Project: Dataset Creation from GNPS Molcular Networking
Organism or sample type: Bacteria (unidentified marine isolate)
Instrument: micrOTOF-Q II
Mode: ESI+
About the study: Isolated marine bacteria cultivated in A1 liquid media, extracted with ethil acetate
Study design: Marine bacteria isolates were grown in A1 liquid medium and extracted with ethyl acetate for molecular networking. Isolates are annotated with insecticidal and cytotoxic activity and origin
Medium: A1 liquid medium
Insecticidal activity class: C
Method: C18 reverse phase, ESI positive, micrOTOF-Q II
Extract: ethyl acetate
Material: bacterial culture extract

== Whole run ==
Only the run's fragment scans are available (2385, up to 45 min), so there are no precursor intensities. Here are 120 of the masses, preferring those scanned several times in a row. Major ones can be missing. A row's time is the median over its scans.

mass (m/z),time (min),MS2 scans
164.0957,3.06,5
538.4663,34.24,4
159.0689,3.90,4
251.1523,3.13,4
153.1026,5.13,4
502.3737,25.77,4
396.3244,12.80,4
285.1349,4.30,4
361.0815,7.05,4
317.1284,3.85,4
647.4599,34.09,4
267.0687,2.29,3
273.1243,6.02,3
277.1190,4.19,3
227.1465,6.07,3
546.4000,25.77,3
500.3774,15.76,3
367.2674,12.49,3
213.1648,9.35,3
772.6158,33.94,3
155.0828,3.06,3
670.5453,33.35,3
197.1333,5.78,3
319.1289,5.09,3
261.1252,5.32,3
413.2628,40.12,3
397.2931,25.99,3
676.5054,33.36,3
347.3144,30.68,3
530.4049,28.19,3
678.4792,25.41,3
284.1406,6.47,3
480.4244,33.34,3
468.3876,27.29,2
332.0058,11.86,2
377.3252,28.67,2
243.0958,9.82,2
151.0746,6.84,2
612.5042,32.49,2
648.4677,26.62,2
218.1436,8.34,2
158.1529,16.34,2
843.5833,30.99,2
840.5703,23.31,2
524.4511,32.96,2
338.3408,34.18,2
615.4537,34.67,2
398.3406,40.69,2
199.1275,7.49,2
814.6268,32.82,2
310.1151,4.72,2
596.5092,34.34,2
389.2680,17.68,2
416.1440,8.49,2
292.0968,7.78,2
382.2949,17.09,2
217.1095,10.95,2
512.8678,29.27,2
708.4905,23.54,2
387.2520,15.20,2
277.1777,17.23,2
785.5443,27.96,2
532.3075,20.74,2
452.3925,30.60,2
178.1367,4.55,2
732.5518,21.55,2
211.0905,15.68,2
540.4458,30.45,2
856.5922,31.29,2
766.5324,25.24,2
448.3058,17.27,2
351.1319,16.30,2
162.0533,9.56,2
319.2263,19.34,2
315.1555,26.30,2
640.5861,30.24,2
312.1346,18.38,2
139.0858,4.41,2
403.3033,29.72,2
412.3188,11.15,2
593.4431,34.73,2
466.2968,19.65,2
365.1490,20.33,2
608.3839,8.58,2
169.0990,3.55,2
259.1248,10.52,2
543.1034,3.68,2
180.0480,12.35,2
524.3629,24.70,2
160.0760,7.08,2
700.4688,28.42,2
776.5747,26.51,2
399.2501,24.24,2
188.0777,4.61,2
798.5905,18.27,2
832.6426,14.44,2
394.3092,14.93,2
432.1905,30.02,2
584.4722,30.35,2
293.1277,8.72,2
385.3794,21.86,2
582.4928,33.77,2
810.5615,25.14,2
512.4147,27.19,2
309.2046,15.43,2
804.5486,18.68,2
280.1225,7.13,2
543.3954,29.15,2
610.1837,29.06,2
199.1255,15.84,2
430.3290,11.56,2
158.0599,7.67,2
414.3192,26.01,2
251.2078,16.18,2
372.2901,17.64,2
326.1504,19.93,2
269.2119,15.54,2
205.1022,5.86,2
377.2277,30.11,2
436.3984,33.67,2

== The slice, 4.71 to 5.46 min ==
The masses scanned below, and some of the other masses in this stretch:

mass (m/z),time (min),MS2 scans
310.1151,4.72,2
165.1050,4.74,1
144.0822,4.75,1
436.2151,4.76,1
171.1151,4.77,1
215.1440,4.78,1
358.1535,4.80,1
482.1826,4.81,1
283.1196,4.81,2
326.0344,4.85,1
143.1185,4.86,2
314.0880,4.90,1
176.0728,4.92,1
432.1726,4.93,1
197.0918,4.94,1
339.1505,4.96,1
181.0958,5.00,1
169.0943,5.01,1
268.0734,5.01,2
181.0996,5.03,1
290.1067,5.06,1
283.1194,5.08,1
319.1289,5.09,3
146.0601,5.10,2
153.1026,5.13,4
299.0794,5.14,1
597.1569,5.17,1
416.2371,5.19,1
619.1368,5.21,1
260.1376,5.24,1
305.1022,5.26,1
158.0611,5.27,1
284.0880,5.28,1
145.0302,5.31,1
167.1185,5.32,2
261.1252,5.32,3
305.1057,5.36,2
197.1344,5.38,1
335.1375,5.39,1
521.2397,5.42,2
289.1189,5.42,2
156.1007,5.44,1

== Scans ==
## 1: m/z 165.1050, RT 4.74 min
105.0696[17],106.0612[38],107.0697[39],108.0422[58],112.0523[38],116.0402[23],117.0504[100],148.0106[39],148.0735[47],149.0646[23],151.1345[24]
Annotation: Not annotated.

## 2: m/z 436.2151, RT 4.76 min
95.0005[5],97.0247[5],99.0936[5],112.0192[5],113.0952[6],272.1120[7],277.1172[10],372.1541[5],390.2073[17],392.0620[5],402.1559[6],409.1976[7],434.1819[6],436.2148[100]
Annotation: Precursor loses CH2O2 to 390.2073.

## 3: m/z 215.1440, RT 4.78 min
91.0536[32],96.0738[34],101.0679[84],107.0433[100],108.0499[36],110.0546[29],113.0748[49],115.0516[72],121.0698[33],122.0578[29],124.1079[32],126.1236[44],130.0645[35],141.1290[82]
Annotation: Low-mass fragments fit 91.0536 C7H7+. Often a marker: 91.0536 (benzyl or tropylium); isomers are possible.

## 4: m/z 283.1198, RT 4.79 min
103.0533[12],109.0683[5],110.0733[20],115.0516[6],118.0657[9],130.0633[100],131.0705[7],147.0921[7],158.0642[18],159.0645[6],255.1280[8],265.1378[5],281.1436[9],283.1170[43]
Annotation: Low-mass fragments fit 118.0657 C8H8N+, 103.0533 C8H7+.

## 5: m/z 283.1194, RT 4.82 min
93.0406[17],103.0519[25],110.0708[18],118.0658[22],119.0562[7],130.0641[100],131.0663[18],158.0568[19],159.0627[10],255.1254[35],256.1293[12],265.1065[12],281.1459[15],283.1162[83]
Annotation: Precursor loses H2O to 265.1065. Low-mass fragments fit 130.0641 C9H8N+. Often a marker: 130.0641 (indole methylene); isomers are possible.

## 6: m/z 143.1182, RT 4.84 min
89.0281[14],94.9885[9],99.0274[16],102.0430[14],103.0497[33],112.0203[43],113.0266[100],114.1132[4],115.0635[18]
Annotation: Likely formula C7H14N2O ([M+H]+, ion C7H15N2O+). Much of the strong signal is not assigned to this ion.

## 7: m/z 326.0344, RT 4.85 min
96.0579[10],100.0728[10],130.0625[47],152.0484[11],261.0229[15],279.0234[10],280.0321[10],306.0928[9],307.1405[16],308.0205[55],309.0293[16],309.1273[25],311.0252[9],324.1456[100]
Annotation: Tentative composition C15H14Cl2NO3+.

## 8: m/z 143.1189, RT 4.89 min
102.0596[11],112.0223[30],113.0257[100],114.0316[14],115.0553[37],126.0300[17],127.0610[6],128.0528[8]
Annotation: Tentative composition C7H15N2O+. This scan alone may not settle the call. Much of the strong signal is not assigned to this ion.

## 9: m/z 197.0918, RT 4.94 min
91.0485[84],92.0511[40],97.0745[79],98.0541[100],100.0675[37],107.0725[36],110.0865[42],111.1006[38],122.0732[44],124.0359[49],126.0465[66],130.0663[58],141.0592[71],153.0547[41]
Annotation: Tentative composition C9H13N2O3+. Much of the strong signal is not assigned to this ion.

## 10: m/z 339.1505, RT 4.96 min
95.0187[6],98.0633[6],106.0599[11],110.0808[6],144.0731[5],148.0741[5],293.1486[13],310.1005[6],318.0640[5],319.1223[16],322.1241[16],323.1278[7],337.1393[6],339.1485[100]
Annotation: Precursor loses NH3 to 322.1241.

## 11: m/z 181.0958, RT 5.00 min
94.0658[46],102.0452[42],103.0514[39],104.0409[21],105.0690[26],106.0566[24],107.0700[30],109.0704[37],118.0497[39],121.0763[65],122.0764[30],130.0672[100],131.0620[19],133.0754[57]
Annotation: Tentative composition C9H13N2O2+. The call may need more than this one scan. Much of the strong signal is not assigned to this ion.

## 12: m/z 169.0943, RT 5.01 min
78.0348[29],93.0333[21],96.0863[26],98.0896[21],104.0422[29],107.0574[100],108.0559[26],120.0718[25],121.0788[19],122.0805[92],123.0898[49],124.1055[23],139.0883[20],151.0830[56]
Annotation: Precursor loses H2O to 151.0830. Low-mass fragments fit 122.0805 C4H12NO3+.

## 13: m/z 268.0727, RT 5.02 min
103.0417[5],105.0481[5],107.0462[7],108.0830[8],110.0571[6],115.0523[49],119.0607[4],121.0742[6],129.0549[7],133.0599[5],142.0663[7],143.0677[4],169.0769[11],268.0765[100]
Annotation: Unassigned.

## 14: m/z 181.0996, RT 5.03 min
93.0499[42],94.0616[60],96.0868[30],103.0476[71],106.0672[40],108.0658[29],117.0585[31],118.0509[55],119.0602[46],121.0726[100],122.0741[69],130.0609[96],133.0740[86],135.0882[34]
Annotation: Precursor loses C2H5NO2 to 106.0672.

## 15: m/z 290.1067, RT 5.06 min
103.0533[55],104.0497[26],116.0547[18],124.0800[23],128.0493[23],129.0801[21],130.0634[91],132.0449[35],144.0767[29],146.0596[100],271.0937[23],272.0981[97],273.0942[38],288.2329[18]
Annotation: Low-mass fragments fit 128.0493 C9H6N+, 104.0497 C7H6N+, 103.0533 C8H7+.

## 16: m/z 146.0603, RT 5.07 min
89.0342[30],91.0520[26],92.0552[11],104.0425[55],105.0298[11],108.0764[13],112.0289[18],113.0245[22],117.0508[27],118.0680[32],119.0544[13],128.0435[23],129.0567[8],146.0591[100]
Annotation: Tentative composition C9H8NO+. Much of the strong signal is not assigned to this ion.

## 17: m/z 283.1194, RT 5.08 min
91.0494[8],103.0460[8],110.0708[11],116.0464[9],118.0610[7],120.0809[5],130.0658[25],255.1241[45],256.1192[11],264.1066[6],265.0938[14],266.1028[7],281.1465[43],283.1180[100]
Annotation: Precursor loses CO to 255.1241. Low-mass fragments fit 120.0809 C8H10N+.

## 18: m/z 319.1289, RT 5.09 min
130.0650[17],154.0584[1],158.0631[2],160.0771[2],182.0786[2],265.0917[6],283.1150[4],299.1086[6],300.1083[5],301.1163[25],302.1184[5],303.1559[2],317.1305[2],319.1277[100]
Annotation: Precursor loses H2O to 301.1163. Low-mass fragments fit 130.0650 C9H8N+. Often a marker: 130.0650 (indole methylene); isomers are possible.

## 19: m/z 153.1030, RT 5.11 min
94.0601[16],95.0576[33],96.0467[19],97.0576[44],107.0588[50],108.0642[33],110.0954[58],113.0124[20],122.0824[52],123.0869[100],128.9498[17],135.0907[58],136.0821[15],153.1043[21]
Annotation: Likely formula C8H12N2O ([M+H]+, ion C8H13N2O+). Much of the strong signal is not assigned to this ion.

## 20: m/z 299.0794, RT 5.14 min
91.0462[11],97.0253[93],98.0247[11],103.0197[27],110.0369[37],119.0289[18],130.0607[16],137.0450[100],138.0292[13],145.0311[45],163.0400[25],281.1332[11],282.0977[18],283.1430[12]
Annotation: Likely 5'-Methylthioinosine, CSCC1OC(n2cnc3c(=O)[nH]cnc32)C(O)C1O or a close isomer (C11H14N4O4S, [M+H]+). (p = 0.75).
Chance of each structure for C11H14N4O4S [M+H]+:
5'-Methylthioinosine, CSCC1OC(n2cnc3c(=O)[nH]cnc32)C(O)C1O (0.43)
CSC1OC(Cn2cnc3c(=O)[nH]cnc32)C(O)C1O (0.10)
CSC1C(O)C(CO)OC1n1cnc2c(=O)[nH]cnc21 (0.03)
none of these (0.44)
Fragment ions:
103.0197 C4H7OS+
130.0607 C4H8N3O2+
137.0450 C5H5N4O+
138.0292 C5H4N3O2+
145.0311 C6H9O2S+

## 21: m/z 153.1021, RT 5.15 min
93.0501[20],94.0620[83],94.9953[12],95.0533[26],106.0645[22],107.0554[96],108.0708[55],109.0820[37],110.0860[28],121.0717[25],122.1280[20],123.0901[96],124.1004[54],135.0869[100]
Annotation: Tentative composition C8H13N2O+. Much of the strong signal is not assigned to this ion.

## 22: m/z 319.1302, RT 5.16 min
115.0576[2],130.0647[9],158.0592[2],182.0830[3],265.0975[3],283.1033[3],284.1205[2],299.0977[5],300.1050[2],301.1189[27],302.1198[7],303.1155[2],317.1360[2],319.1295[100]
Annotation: Precursor loses H2O to 301.1189, 3 H2O to 265.0975. Low-mass fragments fit 130.0647 C9H8N+. Often a marker: 130.0647 (indole methylene); isomers are possible.

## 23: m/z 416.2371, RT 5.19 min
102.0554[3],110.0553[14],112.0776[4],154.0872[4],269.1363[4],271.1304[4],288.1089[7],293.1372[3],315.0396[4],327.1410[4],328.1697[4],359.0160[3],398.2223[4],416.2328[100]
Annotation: Precursor loses H2O to 398.2223. Low-mass fragments fit 102.0554 C4H8NO2+.

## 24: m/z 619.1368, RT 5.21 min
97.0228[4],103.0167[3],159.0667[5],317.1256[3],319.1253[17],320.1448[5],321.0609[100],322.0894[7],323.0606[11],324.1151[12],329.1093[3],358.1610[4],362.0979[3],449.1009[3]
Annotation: Elutes with scan 20, and together they fit one molecule, C11H14N4O4S, as [M+H]+ there and [2M+Na]+ here. [2M+Na]+ of C11H14N4O4S; a weak lead is 5'-Methylthioinosine, CSCC1OC(n2cnc3c(=O)[nH]cnc32)C(O)C1O or something close to it. This ion alone may not settle the call. (p = 0.69)

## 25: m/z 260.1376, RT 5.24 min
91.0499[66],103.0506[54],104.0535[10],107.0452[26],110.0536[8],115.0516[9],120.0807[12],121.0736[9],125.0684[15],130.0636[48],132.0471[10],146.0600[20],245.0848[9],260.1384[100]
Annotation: Low-mass fragments fit 120.0807 C8H10N+. Often a marker: 120.0807 (phenylalanine immonium); isomers are possible.

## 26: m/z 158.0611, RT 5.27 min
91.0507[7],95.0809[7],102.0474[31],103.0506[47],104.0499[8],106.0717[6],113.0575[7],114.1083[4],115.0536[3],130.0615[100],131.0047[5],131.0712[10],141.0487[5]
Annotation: Tentative composition C10H8NO+. This scan alone may not settle the call. Much of the strong signal is not assigned to this ion.

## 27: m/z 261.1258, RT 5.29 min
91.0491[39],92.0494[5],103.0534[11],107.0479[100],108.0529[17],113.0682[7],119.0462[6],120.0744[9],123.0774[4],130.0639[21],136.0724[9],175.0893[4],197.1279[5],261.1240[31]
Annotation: Likely cyclo(tyrosyl-prolyl), O=C1NC(Cc2ccc(O)cc2)C(=O)N2CCCC12 or a close isomer (C14H16N2O3, [M+H]+). (p = 0.73).
Fragment ions:
91.0491 C2H7N2O2+
92.0494 C6H6N+
103.0534 C8H7+
107.0479 C7H7O+
130.0639 C9H8N+
261.1240 C14H17N2O3+ precursor

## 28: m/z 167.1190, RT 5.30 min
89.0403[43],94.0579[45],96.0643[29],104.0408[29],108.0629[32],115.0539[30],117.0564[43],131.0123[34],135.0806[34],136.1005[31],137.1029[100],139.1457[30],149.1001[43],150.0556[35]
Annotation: Low-mass fragments fit 135.0806 C9H11O+.

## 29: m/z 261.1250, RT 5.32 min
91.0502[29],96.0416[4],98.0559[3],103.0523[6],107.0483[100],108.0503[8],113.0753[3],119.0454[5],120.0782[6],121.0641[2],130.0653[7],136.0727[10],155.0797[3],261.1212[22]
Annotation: Tentative: cyclo(tyrosyl-prolyl) (C14H16N2O3, [M+H]+), C12CCCN1C(=O)C(Cc1ccc(O)cc1)N=C2O, or a close isomer.
Fragment ions:
91.0502 C2H7N2O2+
107.0483 C7H7O+
119.0454 C3H7N2O3+
155.0797 C7H11N2O2+
261.1212 C14H17N2O3+ precursor

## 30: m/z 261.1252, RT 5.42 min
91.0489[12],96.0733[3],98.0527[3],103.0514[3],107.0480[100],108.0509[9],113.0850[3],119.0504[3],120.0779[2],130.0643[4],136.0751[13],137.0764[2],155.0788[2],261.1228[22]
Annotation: cyclo(tyrosyl-prolyl), O=C1NC(Cc2ccc(O)cc2)C(=O)N2CCCC12 or a close isomer (C14H16N2O3, [M+H]+). (p = 0.98).
Fragment ions:
91.0489 C2H7N2O2+
107.0480 C7H7O+
130.0643 C9H8N+
136.0751 C8H10NO+
261.1228 C14H17N2O3+ precursor

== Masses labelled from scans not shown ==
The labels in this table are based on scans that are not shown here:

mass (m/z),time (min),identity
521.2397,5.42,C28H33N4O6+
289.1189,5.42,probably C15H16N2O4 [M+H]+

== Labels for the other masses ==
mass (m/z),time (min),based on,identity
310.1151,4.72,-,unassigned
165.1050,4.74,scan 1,unassigned
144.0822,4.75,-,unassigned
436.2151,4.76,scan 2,unassigned
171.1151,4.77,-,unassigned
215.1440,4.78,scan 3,unassigned
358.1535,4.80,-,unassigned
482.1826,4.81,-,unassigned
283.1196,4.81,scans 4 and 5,unassigned
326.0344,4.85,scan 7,tentatively C15H14Cl2NO3+
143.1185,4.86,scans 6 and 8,probably C7H14N2O [M+H]+ (the spectrum may be mixed)
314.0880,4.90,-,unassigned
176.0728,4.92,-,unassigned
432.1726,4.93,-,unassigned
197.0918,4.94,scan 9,tentatively C9H13N2O3+ (the spectrum may be mixed)
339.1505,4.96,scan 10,unassigned
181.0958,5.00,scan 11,tentatively C9H13N2O2+ (the spectrum may be mixed)
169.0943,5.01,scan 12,unassigned
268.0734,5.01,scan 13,unassigned
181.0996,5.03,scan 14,unassigned
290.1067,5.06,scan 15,unassigned
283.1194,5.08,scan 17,unassigned
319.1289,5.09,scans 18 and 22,unassigned
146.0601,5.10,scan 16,tentatively C9H8NO+ (the spectrum may be mixed)
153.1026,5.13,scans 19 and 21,probably C8H12N2O [M+H]+ (the spectrum may be mixed)
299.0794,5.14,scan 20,"likely 5'-Methylthioinosine or an isomer, C11H14N4O4S [M+H]+"
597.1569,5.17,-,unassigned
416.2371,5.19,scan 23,unassigned
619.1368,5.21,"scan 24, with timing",probably [2M+Na]+ of the molecule that gives 299.0794 (likely 5'-Methylthioinosine or an isomer)
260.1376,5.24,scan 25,unassigned
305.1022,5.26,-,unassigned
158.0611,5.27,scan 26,tentatively C10H8NO+ (the spectrum may be mixed)
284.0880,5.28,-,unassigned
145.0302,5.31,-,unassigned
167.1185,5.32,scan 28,unassigned
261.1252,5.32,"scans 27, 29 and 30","likely cyclo(tyrosyl-prolyl) or an isomer, C14H16N2O3 [M+H]+"
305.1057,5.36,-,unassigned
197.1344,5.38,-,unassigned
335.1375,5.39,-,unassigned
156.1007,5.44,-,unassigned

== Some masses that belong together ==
- At 5.14 min, 2 masses probably come from one molecule, likely 5'-Methylthioinosine or an isomer (C11H14N4O4S): 299.0794 [M+H]+ and 619.1368 [2M+Na]+.